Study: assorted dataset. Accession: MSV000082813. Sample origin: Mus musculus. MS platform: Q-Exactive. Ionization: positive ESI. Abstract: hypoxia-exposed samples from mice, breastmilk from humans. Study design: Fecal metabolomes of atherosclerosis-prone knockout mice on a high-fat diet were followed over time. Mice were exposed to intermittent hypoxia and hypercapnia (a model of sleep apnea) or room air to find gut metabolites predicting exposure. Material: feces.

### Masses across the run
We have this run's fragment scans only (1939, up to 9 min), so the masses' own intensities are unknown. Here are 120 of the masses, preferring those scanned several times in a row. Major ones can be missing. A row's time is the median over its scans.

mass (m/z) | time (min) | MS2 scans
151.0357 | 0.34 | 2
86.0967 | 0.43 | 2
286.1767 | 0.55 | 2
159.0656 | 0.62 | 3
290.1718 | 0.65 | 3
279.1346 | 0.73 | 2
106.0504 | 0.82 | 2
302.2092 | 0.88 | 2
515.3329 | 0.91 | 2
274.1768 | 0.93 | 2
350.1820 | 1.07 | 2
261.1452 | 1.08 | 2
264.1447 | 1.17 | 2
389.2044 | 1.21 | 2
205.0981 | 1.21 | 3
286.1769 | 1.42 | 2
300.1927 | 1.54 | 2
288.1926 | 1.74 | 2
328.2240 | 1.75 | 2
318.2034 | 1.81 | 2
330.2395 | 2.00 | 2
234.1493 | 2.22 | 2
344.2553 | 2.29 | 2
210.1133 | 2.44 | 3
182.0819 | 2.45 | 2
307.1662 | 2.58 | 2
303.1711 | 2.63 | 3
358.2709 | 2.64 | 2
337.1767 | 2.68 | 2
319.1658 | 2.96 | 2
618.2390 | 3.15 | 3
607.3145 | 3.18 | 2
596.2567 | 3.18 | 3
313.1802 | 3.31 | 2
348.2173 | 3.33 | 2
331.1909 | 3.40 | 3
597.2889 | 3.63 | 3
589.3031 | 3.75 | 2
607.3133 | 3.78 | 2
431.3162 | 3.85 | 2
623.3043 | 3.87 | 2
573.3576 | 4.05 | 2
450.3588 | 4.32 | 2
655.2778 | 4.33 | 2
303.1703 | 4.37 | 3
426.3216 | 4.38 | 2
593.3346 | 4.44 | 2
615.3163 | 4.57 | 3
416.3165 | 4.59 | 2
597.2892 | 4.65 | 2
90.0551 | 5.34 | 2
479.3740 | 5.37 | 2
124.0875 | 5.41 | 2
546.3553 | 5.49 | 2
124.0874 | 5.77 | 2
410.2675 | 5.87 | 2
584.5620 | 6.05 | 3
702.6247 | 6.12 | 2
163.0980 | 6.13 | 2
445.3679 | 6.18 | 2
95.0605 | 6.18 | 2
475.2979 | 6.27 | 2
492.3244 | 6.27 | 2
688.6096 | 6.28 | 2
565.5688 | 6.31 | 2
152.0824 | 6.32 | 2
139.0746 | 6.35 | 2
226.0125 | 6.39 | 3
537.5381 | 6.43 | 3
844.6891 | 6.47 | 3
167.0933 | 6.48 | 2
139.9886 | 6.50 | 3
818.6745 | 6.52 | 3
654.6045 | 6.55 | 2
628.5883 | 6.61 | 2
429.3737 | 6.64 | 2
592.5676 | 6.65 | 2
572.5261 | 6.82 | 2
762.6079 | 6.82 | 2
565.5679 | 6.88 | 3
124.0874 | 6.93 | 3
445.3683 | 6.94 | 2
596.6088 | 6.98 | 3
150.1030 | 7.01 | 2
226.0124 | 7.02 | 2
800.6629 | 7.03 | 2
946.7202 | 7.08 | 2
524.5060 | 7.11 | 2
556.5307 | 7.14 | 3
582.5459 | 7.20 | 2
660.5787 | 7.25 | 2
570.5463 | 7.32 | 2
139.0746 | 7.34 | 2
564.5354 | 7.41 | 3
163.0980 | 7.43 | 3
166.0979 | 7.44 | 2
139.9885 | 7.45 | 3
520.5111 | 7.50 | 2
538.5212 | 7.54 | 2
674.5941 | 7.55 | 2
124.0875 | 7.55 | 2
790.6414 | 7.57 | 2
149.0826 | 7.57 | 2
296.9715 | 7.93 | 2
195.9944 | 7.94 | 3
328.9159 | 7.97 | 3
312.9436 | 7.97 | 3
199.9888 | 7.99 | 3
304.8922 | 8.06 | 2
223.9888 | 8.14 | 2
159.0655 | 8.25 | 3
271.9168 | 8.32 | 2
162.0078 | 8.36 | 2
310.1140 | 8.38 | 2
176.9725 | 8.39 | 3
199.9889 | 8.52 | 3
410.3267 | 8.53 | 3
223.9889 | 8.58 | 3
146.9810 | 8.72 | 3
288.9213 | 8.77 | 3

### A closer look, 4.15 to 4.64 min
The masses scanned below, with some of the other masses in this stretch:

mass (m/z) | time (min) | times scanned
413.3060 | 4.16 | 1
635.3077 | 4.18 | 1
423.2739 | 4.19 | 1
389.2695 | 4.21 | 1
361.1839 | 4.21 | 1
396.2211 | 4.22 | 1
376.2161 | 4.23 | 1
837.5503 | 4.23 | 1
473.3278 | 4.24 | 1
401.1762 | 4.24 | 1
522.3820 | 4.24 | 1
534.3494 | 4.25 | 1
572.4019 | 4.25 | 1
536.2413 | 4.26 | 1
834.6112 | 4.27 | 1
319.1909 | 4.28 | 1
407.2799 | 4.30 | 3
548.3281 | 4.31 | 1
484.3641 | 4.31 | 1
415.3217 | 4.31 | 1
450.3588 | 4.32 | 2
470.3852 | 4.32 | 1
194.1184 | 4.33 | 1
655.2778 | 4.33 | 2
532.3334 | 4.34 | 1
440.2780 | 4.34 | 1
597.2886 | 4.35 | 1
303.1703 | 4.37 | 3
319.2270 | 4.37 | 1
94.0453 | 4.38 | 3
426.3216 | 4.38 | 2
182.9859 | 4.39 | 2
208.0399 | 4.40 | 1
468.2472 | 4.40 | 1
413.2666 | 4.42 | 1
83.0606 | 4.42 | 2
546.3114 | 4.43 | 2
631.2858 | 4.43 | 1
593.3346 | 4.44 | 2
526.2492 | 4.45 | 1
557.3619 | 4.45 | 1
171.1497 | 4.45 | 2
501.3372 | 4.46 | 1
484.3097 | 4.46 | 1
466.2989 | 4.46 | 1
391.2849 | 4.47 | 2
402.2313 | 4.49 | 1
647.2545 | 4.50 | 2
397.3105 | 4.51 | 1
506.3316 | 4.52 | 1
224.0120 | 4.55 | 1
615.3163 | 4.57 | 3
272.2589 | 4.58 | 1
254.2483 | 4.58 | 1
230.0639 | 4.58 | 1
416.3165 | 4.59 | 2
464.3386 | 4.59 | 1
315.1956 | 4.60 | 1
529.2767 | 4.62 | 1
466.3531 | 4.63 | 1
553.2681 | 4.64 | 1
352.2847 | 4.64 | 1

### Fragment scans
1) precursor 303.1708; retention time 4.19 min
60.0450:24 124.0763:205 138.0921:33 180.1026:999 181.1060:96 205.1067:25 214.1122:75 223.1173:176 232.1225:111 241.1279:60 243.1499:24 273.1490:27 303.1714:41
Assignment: Tentative composition C17H23N2O3+. Estimated probability 0.53.
Peak formulas, by exact mass: 124.0763: C7H10NO+ loss of C10H13NO2 | 180.1026: C10H14NO2+ loss of C7H9NO | 303.1714: C17H23N2O3+ precursor

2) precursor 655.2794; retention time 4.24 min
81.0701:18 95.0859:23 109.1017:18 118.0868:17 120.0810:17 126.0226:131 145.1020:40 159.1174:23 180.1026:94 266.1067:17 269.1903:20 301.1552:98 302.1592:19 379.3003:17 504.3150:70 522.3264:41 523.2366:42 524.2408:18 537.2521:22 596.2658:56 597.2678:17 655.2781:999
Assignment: Tentative composition C36H39N4O8+. A better scan would help confirm this. Estimated probability 0.57.
Peak formulas, by exact mass: 81.0701: C6H9+ | 95.0859: C7H11+ | 109.1017: C8H13+ | 118.0868: C5H12NO2+ | 120.0810: C8H10N+ | 145.1020: C11H13+ | 159.1174: C12H15+ | 180.1026: C10H14NO2+ | 266.1067: C16H14N2O2+• | 269.1903: C19H25O+ | 301.1552: C17H21N2O3+ | 523.2366: C31H31N4O4+ loss of C5H8O4 | 655.2781: C36H39N4O8+ precursor

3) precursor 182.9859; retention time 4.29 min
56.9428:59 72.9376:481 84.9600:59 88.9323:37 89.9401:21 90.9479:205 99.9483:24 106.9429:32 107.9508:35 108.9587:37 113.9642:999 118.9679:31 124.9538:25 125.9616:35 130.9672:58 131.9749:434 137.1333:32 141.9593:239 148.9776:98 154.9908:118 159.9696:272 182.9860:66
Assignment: Likely inorganic or metal-containing ion. Estimated probability 0.80.

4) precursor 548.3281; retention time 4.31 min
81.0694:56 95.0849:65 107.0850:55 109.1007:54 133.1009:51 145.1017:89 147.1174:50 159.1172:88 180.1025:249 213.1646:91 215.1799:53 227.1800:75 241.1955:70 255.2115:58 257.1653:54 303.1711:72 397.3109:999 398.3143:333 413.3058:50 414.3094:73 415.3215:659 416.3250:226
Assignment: Ion formula C27H50NO8S+; adduct and structure open.

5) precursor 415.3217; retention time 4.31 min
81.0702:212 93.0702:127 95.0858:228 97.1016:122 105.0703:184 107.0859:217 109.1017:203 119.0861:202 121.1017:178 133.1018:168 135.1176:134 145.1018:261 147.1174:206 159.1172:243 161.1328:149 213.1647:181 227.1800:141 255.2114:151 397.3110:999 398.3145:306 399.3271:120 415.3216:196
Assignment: [M+H-2H2O]+ of C27H46O5; probably trihydroxycholestanoic acid, CC(CCCC(C)C1CCC2C3C(O)CC4CC(O)CCC4(C)C3CC(O)C12C)C(=O)O or a near isomer. Estimated probability 0.83. Class: Steroids and steroid derivatives.
Peak formulas, by exact mass: 81.0702: C6H9+ | 93.0702: C7H9+ | 95.0858: C7H11+ | 97.1016: C7H13+ | 105.0703: C8H9+ | 107.0859: C8H11+ | 109.1017: C8H13+ | 119.0861: C9H11+ | 121.1017: C9H13+ | 133.1018: C10H13+ | 135.1176: C10H15+ | 145.1018: C11H13+ | 147.1174: C11H15+ | 159.1172: C12H15+ | 161.1328: C12H17+ | 213.1647: C16H21+ | 227.1800: C17H23+ loss of C10H20O3 | 255.2114: C19H27+ loss of C8H16O3 | 397.3110: C27H41O2+ loss of H2O | 415.3216: C27H43O3+ precursor
Chance of each structure for C27H46O5 [M+H-2H2O]+: 21% trihydroxycholestanoic acid, CC(CCCC(C)C1CCC2C3C(O)CC4CC(O)CCC4(C)C3CC(O)C12C)C(=O)O | 6% CC(CCCC(C)C1CC(O)C2C3C(O)CC4CC(O)CCC4(C)C3CCC12C)C(=O)O | 4% CCC1C(O)C2C(CC(O)C3(C)C(C(C)CC(C)C(=O)O)CCC23)C2(C)CCC(O)CC12 | 69% not listed

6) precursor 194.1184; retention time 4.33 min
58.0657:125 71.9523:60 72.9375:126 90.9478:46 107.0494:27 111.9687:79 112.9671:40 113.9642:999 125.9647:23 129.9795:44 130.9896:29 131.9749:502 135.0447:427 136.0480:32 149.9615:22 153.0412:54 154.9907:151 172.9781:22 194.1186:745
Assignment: Tentative composition C11H16NO2+. A better scan would help confirm this. Much of the strong signal is not assigned to this ion.

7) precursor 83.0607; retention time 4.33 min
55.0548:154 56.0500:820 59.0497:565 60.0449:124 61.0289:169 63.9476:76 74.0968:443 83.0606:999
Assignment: [M+H]+ of C4H6N2; best candidate, uncertain: Fomepizole, Cc1cn[nH]c1.

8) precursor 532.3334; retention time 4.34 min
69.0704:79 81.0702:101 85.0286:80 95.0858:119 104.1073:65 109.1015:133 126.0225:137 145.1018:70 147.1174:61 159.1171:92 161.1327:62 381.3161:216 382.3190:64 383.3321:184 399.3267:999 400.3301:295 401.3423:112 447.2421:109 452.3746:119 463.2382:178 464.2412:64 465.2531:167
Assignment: Tentative composition C27H50NO7S+. A better scan would help confirm this.

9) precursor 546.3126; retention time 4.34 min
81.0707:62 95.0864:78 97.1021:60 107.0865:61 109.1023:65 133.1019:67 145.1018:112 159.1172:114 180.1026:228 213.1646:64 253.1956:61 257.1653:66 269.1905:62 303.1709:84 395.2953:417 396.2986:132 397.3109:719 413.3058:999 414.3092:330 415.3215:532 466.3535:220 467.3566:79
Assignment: Tentative composition C27H48NO8S+. A better scan would help confirm this.

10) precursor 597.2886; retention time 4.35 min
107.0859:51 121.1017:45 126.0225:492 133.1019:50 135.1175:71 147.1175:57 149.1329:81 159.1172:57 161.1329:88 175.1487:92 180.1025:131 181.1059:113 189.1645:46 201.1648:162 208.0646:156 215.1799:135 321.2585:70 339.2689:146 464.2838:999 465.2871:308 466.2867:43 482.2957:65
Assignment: Ion formula C26H49N2O9S2+; adduct and structure open. Estimated probability 0.99. Class: Steroids and steroid derivatives.
Peak formulas, by exact mass: 107.0859: C8H11+ | 121.1017: C9H13+ | 126.0225: C2H8NO3S+ | 133.1019: C10H13+ | 135.1175: C10H15+ | 147.1175: C11H15+ | 149.1329: C11H17+ | 159.1172: C12H15+ | 161.1329: C12H17+ | 175.1487: C13H19+ | 180.1025: C10H14NO2+ | 181.1059: C11H17S+ | 189.1645: C14H21+ | 201.1648: C15H21+ | 208.0646: C7H14NO4S+ | 215.1799: C16H23+ | 339.2689: C24H35O+

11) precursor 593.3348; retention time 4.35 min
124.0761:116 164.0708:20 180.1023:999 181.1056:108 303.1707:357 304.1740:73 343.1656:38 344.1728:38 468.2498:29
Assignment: [M+H]+ of C33H44N4O6; best candidate, uncertain: Urobilinogen, CCC1=C(C)C(Cc2[nH]c(Cc3[nH]c(CC4NC(=O)C(C)=C4CC)c(C)c3CCC(=O)O)c(CCC(=O)O)c2C)NC1=O. Estimated probability 0.65. Class: Tetrapyrroles and derivatives.
Peak formulas, by exact mass: 124.0761: C7H10NO+ | 180.1023: C10H14NO2+ | 303.1707: C17H23N2O3+
Chance of each structure for C33H44N4O6 [M+H]+: 65% Urobilinogen, CCC1=C(C)C(Cc2[nH]c(Cc3[nH]c(CC4NC(=O)C(C)=C4CC)c(C)c3CCC(=O)O)c(CCC(=O)O)c2C)NC1=O | 6% CCC1=C(C)C(Cc2[nH]c(Cc3[nH]c(CC4NC(=O)C(CC)=C4C)c(C)c3CCC(=O)O)c(CCC(=O)O)c2C)NC1=O | 29% not listed

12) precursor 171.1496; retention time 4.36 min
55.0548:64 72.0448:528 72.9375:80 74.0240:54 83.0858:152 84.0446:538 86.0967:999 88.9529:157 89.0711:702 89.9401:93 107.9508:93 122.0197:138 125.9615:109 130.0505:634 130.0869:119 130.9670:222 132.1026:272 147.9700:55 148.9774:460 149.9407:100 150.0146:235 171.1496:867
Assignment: Tentative composition C9H19N2O+. Estimated probability 0.66.
Peak formulas, by exact mass: 55.0548: C4H7+ loss of C5H12N2O | 72.0448: C3H6NO+ loss of C6H13N | 83.0858: C6H11+ loss of C3H8N2O | 84.0446: C4H6NO+ loss of C5H13N | 86.0967: C5H12N+ loss of C4H7NO | 89.0711: C3H9N2O+ loss of C6H10 | 171.1496: C9H19N2O+ precursor
Chance of each structure for C9H18N2O [M+H]+: 37% 3-Cyclohexyl-1,1-dimethylurea, CN(C)C(=O)NC1CCCCC1 | 63% not listed

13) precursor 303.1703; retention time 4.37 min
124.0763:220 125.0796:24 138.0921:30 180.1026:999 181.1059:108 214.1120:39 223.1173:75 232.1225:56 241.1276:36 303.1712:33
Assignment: Tentative composition C17H23N2O3+. A better scan would help confirm this. Estimated probability 0.72.
Peak formulas, by exact mass: 124.0763: C7H10NO+ loss of C10H13NO2 | 180.1026: C10H14NO2+ loss of C7H9NO | 303.1712: C17H23N2O3+ precursor

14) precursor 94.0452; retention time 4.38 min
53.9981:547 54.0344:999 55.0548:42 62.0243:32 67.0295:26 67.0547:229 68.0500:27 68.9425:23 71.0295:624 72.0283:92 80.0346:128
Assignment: No annotation.

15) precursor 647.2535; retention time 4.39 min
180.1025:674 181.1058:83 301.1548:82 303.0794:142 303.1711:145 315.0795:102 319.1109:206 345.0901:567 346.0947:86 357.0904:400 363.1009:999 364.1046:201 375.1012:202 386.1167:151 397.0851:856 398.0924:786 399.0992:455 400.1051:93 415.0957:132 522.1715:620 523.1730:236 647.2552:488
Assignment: Formula candidates: C40H36N2NaO5+ 0.18.

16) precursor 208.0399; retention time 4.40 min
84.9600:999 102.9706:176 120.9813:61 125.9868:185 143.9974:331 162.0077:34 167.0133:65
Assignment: Probably not a sample metabolite as such: calcium adduct ion, CaC7H10N3O2+. Estimated probability 0.80.

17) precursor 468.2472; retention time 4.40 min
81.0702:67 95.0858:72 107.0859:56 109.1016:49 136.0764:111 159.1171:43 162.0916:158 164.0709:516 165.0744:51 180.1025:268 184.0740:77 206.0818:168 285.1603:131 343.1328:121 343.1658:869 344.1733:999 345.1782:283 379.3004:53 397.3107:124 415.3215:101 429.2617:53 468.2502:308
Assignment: Small ions: 136.0764 C8H10NO+, 107.0859 C8H11+, 95.0858 C7H11+, 81.0702 C6H9+.

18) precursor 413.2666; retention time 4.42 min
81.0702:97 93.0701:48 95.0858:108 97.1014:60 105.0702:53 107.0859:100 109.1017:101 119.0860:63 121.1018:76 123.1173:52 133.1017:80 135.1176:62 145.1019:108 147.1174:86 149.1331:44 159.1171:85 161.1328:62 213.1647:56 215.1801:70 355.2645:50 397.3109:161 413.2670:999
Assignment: Ion formula C24H38NaO4+; adduct and structure open. Estimated probability 0.97. Class: Steroids and steroid derivatives.
Peak formulas, by exact mass: 81.0702: C6H9+ | 93.0701: C7H9+ | 95.0858: C7H11+ | 97.1014: C7H13+ | 105.0702: C8H9+ | 107.0859: C8H11+ | 109.1017: C8H13+ | 119.0860: C9H11+ | 121.1018: C9H13+ | 123.1173: C9H15+ | 133.1017: C10H13+ | 135.1176: C10H15+ | 145.1019: C11H13+ | 147.1174: C11H15+ | 149.1331: C11H17+ | 159.1171: C12H15+ | 161.1328: C12H17+ | 213.1647: C16H21+ | 215.1801: C16H23+ loss of C8H15NaO4 | 355.2645: C24H35O2+ | 413.2670: C24H38NaO4+ precursor

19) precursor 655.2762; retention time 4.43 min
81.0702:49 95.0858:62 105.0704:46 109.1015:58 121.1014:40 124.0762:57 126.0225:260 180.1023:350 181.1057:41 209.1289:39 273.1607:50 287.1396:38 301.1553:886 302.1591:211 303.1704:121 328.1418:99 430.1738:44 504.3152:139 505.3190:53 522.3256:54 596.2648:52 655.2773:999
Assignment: Tentative composition C36H39N4O8+. A better scan would help confirm this. Estimated probability 0.68.
Peak formulas, by exact mass: 81.0702: C6H9+ | 95.0858: C7H11+ | 105.0704: C8H9+ | 109.1015: C8H13+ | 121.1014: C9H13+ | 124.0762: C7H10NO+ | 180.1023: C10H14NO2+ | 209.1289: C11H17N2O2+ | 273.1607: C16H21N2O2+ | 287.1396: C16H19N2O3+ | 301.1553: C17H21N2O3+ | 303.1704: C17H23N2O3+ | 328.1418: C18H20N2O4+• | 655.2773: C36H39N4O8+ precursor

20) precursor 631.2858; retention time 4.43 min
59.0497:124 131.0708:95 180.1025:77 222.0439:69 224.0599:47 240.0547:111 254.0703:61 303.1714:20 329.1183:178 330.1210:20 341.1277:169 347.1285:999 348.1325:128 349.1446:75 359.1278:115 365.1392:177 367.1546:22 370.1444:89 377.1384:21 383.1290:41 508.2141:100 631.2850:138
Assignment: Small ions: 131.0708 C6H11O3+, 59.0497 C3H7O+.

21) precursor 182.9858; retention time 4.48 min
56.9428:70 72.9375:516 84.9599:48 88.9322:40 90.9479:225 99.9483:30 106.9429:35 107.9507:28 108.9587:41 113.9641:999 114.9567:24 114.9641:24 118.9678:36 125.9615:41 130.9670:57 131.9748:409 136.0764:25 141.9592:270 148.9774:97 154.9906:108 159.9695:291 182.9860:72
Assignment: Likely inorganic or metal-containing ion. Estimated probability 0.80.

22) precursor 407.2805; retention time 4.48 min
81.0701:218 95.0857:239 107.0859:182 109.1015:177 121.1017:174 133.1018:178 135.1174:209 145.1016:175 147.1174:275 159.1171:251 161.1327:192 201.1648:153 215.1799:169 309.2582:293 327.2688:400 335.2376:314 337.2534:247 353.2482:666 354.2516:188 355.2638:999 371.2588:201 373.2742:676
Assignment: Ion formula C24H39O5+; adduct and structure open. Estimated probability 1.00.
Peak formulas, by exact mass: 81.0701: C6H9+ | 95.0857: C7H11+ | 107.0859: C8H11+ | 109.1015: C8H13+ | 121.1017: C9H13+ | 133.1018: C10H13+ | 135.1174: C10H15+ | 145.1016: C11H13+ | 147.1174: C11H15+ | 159.1171: C12H15+ | 161.1327: C12H17+ | 201.1648: C15H21+ | 215.1799: C16H23+ loss of C8H16O5 | 309.2582: C23H33+ | 327.2688: C23H35O+ loss of CH4O4 | 335.2376: C24H31O+ | 353.2482: C24H33O2+ loss of 3 H2O | 371.2588: C24H35O3+ loss of 2 H2O

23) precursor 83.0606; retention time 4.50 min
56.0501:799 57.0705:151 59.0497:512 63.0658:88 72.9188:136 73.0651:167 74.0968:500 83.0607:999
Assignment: [M+H]+ of C4H6N2; best candidate, uncertain: Fomepizole, Cc1cn[nH]c1.

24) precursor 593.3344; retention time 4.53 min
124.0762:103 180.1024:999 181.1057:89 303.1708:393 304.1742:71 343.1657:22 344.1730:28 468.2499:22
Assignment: [M+H]+ of C33H44N4O6; best candidate, uncertain: Urobilinogen, CCC1=C(C)C(Cc2[nH]c(Cc3[nH]c(CC4NC(=O)C(C)=C4CC)c(C)c3CCC(=O)O)c(CCC(=O)O)c2C)NC1=O. Estimated probability 0.65.
Peak formulas, by exact mass: 124.0762: C7H10NO+ | 180.1024: C10H14NO2+ | 303.1708: C17H23N2O3+
Chance of each structure for C33H44N4O6 [M+H]+: 65% Urobilinogen, CCC1=C(C)C(Cc2[nH]c(Cc3[nH]c(CC4NC(=O)C(C)=C4CC)c(C)c3CCC(=O)O)c(CCC(=O)O)c2C)NC1=O | 6% CCC1=C(C)C(Cc2[nH]c(Cc3[nH]c(CC4NC(=O)C(CC)=C4C)c(C)c3CCC(=O)O)c(CCC(=O)O)c2C)NC1=O | 29% not listed

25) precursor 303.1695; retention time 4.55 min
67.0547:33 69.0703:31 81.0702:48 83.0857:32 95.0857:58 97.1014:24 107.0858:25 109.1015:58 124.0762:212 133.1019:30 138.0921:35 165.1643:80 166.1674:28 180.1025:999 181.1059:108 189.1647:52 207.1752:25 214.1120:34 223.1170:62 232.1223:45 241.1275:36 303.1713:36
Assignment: Tentative composition C17H23N2O3+. Estimated probability 0.53.
Peak formulas, by exact mass: 81.0702: C6H9+ | 95.0857: C7H11+ | 109.1015: C8H13+ loss of C9H10N2O3 | 124.0762: C7H10NO+ loss of C10H13NO2 | 180.1025: C10H14NO2+ loss of C7H9NO | 189.1647: C14H21+ loss of C3H2N2O3 | 303.1713: C17H23N2O3+ precursor

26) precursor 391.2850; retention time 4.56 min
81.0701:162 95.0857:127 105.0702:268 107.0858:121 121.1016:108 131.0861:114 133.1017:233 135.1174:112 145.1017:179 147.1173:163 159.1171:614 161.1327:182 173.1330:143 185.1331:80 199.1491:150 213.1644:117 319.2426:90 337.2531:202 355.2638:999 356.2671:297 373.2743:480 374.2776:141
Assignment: [M+H-H2O]+ of C24H40O5; probably cholic acid, CC(CCC(=O)O)C1CCC2C3C(O)CC4CC(O)CCC4(C)C3CC(O)C12C or a near isomer. Estimated probability 0.74. Class: Steroids and steroid derivatives.
Peak formulas, by exact mass: 81.0701: C6H9+ | 95.0857: C7H11+ | 105.0702: C8H9+ | 107.0858: C8H11+ | 121.1016: C9H13+ | 131.0861: C10H11+ | 133.1017: C10H13+ | 135.1174: C10H15+ | 145.1017: C11H13+ | 147.1173: C11H15+ | 159.1171: C12H15+ | 161.1327: C12H17+ | 173.1330: C13H17+ | 185.1331: C14H17+ | 199.1491: C15H19+ loss of C9H20O4 | 213.1644: C16H21+ loss of C8H18O4 | 319.2426: C24H31+ | 337.2531: C24H33O+ loss of 3 H2O | 355.2638: C24H35O2+ loss of 2 H2O | 373.2743: C24H37O3+ loss of H2O
Chance of each structure: 35% cholic acid, CC(CCC(=O)O)C1CCC2C3C(O)CC4CC(O)CCC4(C)C3CC(O)C12C as [M+H-H2O]+ | 4% CC(CCC(=O)O)C1CCC2C3CCC4CC(O)CCC4(C)C34OC4CC12C as [M+H]+ | 4% 3beta-Hydroxy-11-oxo-5beta-cholan-24-oic Acid, CC(CCC(=O)O)C1CCC2C3CCC4CC(O)CCC4(C)C3C(=O)CC12C as [M+H]+ | 4% CC(CCC(=O)O)C1CCC2C3C(O)CC4CC(O)CCC4(C)C3C(O)CC12C as [M+H-H2O]+ | 4% 3alpha,12alpha,15alpha-Trihydroxy-5beta-cholan-24-oic Acid, CC(CCC(=O)O)C1CC(O)C2C3CCC4CC(O)CCC4(C)C3CC(O)C12C as [M+H-H2O]+ | 49% not listed

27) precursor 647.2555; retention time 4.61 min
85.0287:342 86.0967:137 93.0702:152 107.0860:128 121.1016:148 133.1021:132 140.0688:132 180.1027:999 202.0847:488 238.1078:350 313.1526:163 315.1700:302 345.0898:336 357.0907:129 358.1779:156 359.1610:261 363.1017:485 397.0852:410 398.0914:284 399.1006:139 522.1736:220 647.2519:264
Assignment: Small ions: 133.1021 C10H13+, 121.1016 C9H13+, 107.0860 C8H11+, 93.0702 C7H9+, 86.0967 C5H12N+, 85.0287 C4H5O2+.

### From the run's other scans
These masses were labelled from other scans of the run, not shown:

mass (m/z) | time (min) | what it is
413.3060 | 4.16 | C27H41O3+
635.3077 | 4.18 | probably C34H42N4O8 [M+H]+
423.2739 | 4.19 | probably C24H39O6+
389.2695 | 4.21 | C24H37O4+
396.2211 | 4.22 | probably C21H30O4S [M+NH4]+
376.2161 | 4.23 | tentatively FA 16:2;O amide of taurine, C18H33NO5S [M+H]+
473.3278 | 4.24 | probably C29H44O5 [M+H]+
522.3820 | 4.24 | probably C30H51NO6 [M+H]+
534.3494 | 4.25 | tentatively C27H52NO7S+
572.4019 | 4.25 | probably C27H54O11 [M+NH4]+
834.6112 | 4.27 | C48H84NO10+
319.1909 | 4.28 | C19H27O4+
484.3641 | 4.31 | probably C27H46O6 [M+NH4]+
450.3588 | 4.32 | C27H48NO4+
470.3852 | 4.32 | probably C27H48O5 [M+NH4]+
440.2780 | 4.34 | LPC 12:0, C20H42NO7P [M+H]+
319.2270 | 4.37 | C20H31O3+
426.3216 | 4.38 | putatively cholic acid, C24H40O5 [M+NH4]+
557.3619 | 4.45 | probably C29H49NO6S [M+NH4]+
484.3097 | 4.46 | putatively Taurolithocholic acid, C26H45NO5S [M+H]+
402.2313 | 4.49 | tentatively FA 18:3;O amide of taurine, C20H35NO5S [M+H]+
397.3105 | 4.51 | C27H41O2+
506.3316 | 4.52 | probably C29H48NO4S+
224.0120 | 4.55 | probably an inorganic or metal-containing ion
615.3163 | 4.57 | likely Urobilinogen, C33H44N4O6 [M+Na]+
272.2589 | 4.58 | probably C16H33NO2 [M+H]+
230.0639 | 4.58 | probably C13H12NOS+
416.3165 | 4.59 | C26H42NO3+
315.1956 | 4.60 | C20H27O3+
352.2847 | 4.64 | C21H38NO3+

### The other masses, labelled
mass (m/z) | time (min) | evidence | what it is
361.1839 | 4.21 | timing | probably [M+H-H2O]+ of the molecule that gives 396.2211 (C21H30O4S)
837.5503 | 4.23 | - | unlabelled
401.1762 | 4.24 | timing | probably [M+Na]+ of the molecule that gives 396.2211 (C21H30O4S)
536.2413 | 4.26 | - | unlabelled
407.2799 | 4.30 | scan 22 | C24H39O5+
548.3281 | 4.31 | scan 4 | probably C27H50NO8S+
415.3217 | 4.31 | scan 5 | likely trihydroxycholestanoic acid or an isomer, C27H46O5 [M+H-2H2O]+
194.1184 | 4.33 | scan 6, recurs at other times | tentatively C11H16NO2+ (the spectrum may be mixed) (perhaps background, or a peak's tail)
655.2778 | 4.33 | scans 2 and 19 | tentatively C36H39N4O8+
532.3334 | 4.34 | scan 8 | tentatively C27H50NO7S+
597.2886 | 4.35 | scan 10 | C26H49N2O9S2+
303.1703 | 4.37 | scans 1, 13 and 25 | tentatively C17H23N2O3+
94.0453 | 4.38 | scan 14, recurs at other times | unlabelled (perhaps background, or a peak's tail)
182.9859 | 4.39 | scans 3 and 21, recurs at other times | probably an inorganic or metal-containing ion (perhaps background, or a peak's tail)
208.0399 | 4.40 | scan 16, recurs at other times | probably a calcium adduct ion (perhaps background, or a peak's tail)
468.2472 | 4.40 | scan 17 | unlabelled
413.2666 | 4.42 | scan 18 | C24H38NaO4+
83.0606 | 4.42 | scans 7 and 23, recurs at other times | tentatively Fomepizole, C4H6N2 [M+H]+ (perhaps background, or a peak's tail)
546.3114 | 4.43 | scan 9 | tentatively C27H48NO8S+
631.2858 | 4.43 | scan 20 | unlabelled
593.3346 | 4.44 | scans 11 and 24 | tentatively Urobilinogen, C33H44N4O6 [M+H]+
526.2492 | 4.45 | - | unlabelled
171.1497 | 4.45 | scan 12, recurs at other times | tentatively C9H19N2O+ (perhaps background, or a peak's tail)
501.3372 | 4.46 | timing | probably [M+NH4]+ of the molecule that gives 484.3097 (putatively Taurolithocholic acid)
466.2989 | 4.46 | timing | probably [M+H-H2O]+ of the molecule that gives 484.3097 (putatively Taurolithocholic acid)
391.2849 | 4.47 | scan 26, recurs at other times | likely cholic acid or an isomer, C24H40O5 [M+H-H2O]+ (perhaps background, or a peak's tail)
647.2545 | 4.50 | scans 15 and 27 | unlabelled
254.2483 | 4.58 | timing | probably [M+H-H2O]+ of the molecule that gives 272.2589 (C16H33NO2)
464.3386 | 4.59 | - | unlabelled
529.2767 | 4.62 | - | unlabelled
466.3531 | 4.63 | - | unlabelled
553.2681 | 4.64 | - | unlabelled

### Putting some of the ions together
- At 4.22 min, 3 masses probably come from one molecule, C21H30O4S: 396.2211 [M+NH4]+, 401.1762 [M+Na]+ and 361.1839 [M+H-H2O]+.
- At 4.46 min, 3 masses probably come from one molecule, putatively Taurolithocholic acid (C26H45NO5S): 484.3097 [M+H]+, 501.3372 [M+NH4]+ and 466.2989 [M+H-H2O]+.
- At 4.58 min, 2 masses probably come from one molecule, C16H33NO2: 272.2589 [M+H]+ and 254.2483 [M+H-H2O]+.